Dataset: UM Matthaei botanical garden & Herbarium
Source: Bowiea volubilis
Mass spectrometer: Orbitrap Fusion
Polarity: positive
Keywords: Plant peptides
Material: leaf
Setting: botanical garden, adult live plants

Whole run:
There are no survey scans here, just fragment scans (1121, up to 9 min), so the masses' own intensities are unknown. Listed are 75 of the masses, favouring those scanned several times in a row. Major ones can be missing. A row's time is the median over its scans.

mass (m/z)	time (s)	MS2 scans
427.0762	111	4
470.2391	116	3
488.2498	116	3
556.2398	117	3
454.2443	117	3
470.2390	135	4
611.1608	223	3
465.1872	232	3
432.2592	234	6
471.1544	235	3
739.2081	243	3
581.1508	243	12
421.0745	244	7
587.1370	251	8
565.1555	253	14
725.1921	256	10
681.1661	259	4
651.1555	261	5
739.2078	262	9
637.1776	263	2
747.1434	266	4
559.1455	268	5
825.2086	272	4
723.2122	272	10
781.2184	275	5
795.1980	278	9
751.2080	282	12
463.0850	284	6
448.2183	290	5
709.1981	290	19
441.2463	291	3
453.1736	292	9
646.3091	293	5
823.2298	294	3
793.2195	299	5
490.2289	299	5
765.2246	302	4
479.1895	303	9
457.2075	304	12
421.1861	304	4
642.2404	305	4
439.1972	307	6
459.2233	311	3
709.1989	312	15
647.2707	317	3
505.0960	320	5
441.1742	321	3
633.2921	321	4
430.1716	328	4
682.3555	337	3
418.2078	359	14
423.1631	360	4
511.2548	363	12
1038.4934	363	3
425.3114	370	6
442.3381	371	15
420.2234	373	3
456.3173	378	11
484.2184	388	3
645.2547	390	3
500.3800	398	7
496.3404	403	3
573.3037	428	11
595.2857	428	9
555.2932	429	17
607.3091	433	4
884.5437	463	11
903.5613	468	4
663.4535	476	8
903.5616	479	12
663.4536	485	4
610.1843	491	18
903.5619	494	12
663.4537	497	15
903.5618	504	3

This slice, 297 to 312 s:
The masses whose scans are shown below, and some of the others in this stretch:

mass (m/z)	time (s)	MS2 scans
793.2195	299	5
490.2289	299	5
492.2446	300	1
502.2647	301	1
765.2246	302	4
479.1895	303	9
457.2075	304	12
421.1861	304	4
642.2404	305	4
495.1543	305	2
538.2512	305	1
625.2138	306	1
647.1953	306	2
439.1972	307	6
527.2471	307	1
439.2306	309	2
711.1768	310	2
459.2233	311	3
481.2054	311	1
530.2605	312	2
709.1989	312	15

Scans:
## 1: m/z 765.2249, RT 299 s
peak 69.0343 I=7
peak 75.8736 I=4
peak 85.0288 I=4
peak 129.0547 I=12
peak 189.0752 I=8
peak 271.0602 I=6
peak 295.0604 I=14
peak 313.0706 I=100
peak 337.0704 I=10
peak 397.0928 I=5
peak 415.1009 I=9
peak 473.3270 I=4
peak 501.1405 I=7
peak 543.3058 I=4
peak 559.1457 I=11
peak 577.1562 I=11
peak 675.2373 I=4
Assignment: Ion C35H41O19+, likely [M+H]+ of C35H40O19; structure open. Confidence 0.90. Likely class: Flavonoids.
Peaks:
- 577.1562 = C27H29O14+
- 559.1457 = C27H27O13+
- 501.1405 = C25H25O11+
- 415.1009 = C21H19O9+
- 397.0928 = C21H17O8+
- 337.0704 = C19H13O6+
- 313.0706 = C17H13O6+
- 295.0604 = C17H11O5+
- 271.0602 = C15H11O5+
- 189.0752 = C8H13O5+
- 129.0547 = C6H9O3+
- 69.0343 = C4H5O+

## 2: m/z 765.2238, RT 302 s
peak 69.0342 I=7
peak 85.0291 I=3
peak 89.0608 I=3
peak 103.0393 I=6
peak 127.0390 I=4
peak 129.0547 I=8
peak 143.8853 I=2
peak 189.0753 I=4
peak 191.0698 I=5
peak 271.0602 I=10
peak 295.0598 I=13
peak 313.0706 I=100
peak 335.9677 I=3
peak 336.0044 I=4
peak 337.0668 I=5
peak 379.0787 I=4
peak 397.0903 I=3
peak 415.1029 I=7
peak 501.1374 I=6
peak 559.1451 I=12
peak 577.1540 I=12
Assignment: Ion C35H41O19+, likely [M+H]+ of C35H40O19; structure open. Confidence 0.89. Likely class: Flavonoids.
Peaks:
- 577.1540 = C27H29O14+
- 559.1451 = C27H27O13+
- 501.1374 = C25H25O11+
- 415.1029 = C21H19O9+
- 313.0706 = C17H13O6+
- 295.0598 = C17H11O5+
- 271.0602 = C15H11O5+
- 191.0698 = C11H11O3+
- 189.0753 = C8H13O5+
- 129.0547 = C6H9O3+
- 127.0390 = C6H7O3+
- 103.0393 = C4H7O3+
- 69.0342 = C4H5O+

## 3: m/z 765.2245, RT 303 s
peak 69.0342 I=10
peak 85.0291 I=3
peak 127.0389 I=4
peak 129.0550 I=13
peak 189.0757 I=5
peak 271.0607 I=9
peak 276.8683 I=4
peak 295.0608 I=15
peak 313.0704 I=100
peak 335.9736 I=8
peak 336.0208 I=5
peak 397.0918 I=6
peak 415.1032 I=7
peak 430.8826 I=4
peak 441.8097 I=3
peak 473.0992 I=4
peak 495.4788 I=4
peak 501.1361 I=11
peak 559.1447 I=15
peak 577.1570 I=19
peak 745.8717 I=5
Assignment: Ion C35H41O19+, likely [M+H]+ of C35H40O19; structure open. Confidence 0.88. Likely class: Flavonoids.
Peaks:
- 577.1570 = C27H29O14+
- 559.1447 = C27H27O13+
- 473.0992 = C12H25O19+
- 415.1032 = C21H19O9+
- 397.0918 = C21H17O8+
- 313.0704 = C17H13O6+
- 295.0608 = C17H11O5+
- 271.0607 = C15H11O5+
- 189.0757 = C8H13O5+
- 129.0550 = C6H9O3+
- 69.0342 = C4H5O+

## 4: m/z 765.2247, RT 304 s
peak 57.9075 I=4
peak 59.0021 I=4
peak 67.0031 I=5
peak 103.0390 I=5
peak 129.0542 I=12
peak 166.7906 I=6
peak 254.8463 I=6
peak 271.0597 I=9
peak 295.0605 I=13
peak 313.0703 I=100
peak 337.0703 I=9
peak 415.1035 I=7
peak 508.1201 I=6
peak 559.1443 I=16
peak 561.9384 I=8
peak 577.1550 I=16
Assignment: Ion C35H41O19+, likely [M+H]+ of C35H40O19; structure open. Confidence 0.87. Likely class: Flavonoids.
Peaks:
- 577.1550 = C27H29O14+
- 559.1443 = C27H27O13+
- 415.1035 = C21H19O9+
- 337.0703 = C19H13O6+
- 313.0703 = C17H13O6+
- 295.0605 = C17H11O5+
- 271.0597 = C15H11O5+
- 129.0542 = C6H9O3+
- 103.0390 = C4H7O3+

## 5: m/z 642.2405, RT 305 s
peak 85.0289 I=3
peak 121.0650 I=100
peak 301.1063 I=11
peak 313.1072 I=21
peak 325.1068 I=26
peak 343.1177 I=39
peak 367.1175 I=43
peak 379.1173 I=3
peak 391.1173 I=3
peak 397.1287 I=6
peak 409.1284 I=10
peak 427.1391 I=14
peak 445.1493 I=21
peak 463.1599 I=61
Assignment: Ion C29H40NO15+, likely [M+NH4]+ of C29H36O15; structure open. Confidence 0.99.
Peaks:
- 463.1599 = C23H27O10+
- 445.1493 = C23H25O9+
- 343.1177 = C19H19O6+
- 325.1068 = C19H17O5+
- 313.1072 = C18H17O5+
- 301.1063 = C17H17O5+
- 121.0650 = C8H9O+

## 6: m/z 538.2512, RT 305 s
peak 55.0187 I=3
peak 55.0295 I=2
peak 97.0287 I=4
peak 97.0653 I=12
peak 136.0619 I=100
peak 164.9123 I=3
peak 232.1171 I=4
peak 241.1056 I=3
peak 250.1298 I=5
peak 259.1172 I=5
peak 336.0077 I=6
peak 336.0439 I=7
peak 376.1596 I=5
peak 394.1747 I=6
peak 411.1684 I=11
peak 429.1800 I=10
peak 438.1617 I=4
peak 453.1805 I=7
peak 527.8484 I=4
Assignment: Low-mass fragments fit 136.0619 C5H6N5+, 97.0653 C6H9O+. Possible markers: 136.0619 (protonated adenine).

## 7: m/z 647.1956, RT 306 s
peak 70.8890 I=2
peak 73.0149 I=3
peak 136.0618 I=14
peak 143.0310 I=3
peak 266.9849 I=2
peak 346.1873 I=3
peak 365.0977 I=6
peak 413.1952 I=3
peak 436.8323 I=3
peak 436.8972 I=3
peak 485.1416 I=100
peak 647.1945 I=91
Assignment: Appears at about the same time as scan 5, and together they fit one molecule, C29H36O15, as [M+NH4]+ there and [M+Na]+ here. So this ion is probably C29H36NaO15+.
Peaks:
- 647.1945 = C29H36NaO15+ (precursor)
- 485.1416 = C23H26NaO10+

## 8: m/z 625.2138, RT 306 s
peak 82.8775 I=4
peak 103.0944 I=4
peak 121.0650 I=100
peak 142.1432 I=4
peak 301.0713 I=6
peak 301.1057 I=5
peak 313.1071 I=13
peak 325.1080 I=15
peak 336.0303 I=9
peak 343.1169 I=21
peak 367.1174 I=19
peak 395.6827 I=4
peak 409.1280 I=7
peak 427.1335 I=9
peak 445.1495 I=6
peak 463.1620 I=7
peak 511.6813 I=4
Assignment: Appears at about the same time as scan 5, and the two masses fit one molecule, C29H36O15, as [M+NH4]+ there and [M+H]+ here. That would make the ion C29H37O15+.
Peaks:
- 463.1620 = C23H27O10+
- 445.1495 = C23H25O9+
- 367.1174 = C21H19O6+
- 343.1169 = C19H19O6+
- 325.1080 = C19H17O5+
- 313.1071 = C18H17O5+
- 301.0713 = C16H13O6+
- 121.0650 = C8H9O+

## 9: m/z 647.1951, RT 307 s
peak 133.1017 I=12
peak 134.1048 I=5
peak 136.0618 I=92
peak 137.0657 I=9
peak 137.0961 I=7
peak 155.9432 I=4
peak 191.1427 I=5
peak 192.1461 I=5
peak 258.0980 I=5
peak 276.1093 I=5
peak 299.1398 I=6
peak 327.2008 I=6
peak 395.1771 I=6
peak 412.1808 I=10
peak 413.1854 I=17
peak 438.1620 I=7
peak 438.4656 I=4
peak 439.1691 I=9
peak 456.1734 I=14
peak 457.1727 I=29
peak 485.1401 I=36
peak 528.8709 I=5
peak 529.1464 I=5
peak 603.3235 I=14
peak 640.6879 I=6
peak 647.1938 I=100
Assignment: Elutes with scan 5, and together they fit one molecule, C29H36O15, as [M+NH4]+ there and [M+Na]+ here. That would make the ion C29H36NaO15+.

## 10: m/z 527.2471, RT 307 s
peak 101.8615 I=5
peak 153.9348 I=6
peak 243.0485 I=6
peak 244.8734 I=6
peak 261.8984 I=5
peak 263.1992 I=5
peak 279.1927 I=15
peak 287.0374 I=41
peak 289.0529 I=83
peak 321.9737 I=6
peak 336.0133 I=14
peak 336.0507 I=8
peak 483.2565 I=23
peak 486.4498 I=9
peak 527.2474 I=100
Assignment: Ion C24H40NaO11+, likely [M+Na]+ of C24H40O11; structure open. Confidence 0.85.
Peaks:
- 527.2474 = C24H40NaO11+ (precursor)
- 483.2565 = C23H40NaO9+ (loss of CO2)
- 289.0529 = C9H14NaO9+
- 287.0374 = C9H12NaO9+
- 279.1927 = C15H28NaO3+
- 263.1992 = C15H28NaO2+
- 243.0485 = C8H12NaO7+

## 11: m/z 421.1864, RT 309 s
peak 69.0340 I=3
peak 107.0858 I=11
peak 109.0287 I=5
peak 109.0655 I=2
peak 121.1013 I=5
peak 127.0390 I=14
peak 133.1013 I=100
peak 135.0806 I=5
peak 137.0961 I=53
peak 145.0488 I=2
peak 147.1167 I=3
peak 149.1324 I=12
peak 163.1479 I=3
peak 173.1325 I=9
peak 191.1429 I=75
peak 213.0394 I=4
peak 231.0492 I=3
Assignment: The ion is C22H29O8+. Confidence 0.93.
Peaks:
- 191.1429 = C13H19O+
- 173.1325 = C13H17+
- 149.1324 = C11H17+
- 137.0961 = C9H13O+
- 135.0806 = C9H11O+
- 133.1013 = C10H13+
- 127.0390 = C6H7O3+
- 121.1013 = C9H13+
- 109.0287 = C6H5O2+
- 107.0858 = C8H11+

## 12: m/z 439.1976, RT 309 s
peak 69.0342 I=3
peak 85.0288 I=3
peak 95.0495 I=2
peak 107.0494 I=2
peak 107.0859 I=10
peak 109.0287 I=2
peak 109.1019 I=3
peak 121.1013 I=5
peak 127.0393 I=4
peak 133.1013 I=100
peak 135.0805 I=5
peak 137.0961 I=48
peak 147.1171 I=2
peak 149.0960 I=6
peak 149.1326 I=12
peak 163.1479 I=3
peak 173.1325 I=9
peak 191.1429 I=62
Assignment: The ion is C22H31O9+. Confidence 0.94.
Peaks:
- 191.1429 = C13H19O+
- 173.1325 = C13H17+
- 149.1326 = C11H17+
- 149.0960 = C10H13O+
- 137.0961 = C9H13O+
- 135.0805 = C9H11O+
- 133.1013 = C10H13+
- 121.1013 = C9H13+
- 107.0859 = C8H11+

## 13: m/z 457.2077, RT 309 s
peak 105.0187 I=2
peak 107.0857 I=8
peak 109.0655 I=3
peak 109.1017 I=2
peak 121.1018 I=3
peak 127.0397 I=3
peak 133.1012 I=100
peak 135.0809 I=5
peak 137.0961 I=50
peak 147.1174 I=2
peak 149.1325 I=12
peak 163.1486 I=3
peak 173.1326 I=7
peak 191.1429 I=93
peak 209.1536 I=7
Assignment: The ion is C22H33O10+. Confidence 1.00.
Peaks:
- 209.1536 = C13H21O2+
- 191.1429 = C13H19O+
- 173.1326 = C13H17+
- 149.1325 = C11H17+
- 137.0961 = C9H13O+
- 135.0809 = C9H11O+
- 133.1012 = C10H13+
- 107.0857 = C8H11+

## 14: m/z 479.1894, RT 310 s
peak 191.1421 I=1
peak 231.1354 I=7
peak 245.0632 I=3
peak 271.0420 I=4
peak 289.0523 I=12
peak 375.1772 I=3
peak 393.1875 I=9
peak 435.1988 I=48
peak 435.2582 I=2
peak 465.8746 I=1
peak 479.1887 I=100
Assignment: Ion C22H32NaO10+, likely [M+Na]+ of C22H32O10; structure open. Confidence 0.97.
Peaks:
- 479.1887 = C22H32NaO10+ (precursor)
- 435.1988 = C21H32NaO8+ (loss of CO2)
- 393.1875 = C19H30NaO7+ (loss of C3H2O3)
- 375.1772 = C19H28NaO6+
- 289.0523 = C9H14NaO9+
- 271.0420 = C9H12NaO8+
- 245.0632 = C8H14NaO7+
- 231.1354 = C13H20NaO2+
Structure candidates for C22H32O10 [M+Na]+, most likely first:
- CC1=CC(=O)CC(C)(C)C1C=CC(C)OC1OC(COC(=O)CC(=O)O)C(O)C(O)C1O (in silico) (16%)
- not listed (84%)

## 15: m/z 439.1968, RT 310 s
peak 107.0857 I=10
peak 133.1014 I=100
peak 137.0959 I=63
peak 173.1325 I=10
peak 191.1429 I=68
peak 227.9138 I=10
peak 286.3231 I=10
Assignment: The ion is C22H31O9+. Confidence 0.94.
Peaks:
- 191.1429 = C13H19O+
- 173.1325 = C13H17+
- 137.0959 = C9H13O+
- 133.1014 = C10H13+
- 107.0857 = C8H11+

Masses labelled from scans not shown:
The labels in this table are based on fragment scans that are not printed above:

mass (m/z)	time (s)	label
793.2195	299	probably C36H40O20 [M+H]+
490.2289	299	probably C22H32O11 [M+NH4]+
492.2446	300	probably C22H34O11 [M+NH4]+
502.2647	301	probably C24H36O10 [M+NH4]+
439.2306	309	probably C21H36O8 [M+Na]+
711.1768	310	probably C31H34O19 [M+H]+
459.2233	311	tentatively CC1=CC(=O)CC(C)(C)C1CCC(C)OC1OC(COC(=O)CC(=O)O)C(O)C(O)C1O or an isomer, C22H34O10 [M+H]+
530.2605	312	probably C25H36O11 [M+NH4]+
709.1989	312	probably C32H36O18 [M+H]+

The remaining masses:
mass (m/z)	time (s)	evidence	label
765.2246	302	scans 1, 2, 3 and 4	probably C35H40O19 [M+H]+
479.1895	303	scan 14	probably C22H32O10 [M+Na]+
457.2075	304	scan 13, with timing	probably [M+H]+ of the molecule that gives 479.1895 (C22H32O10)
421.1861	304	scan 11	C22H29O8+
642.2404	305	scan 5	probably C29H36O15 [M+NH4]+
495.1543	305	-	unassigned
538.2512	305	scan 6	unassigned
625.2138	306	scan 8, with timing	probably [M+H]+ of the molecule that gives 642.2404 (C29H36O15)
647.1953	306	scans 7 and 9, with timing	probably [M+Na]+ of the molecule that gives 642.2404 (C29H36O15)
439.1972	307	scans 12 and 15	C22H31O9+
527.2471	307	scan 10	probably C24H40O11 [M+Na]+
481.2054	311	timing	probably [M+Na]+ of the molecule that gives 459.2233 (C22H34O10)

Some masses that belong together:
- At 303 s, 2 masses probably come from one molecule, C22H32O10: 479.1895 [M+Na]+ and 457.2075 [M+H]+.
- At 305 s, 3 masses probably come from one molecule, C29H36O15: 642.2404 [M+NH4]+, 625.2138 [M+H]+ and 647.1953 [M+Na]+.
- At 311 s, 2 masses probably come from one molecule, tentatively CC1=CC(=O)CC(C)(C)C1CCC(C)OC1OC(COC(=O)CC(=O)O)C(O)C(O)C1O or an isomer (C22H34O10): 459.2233 [M+H]+ and 481.2054 [M+Na]+.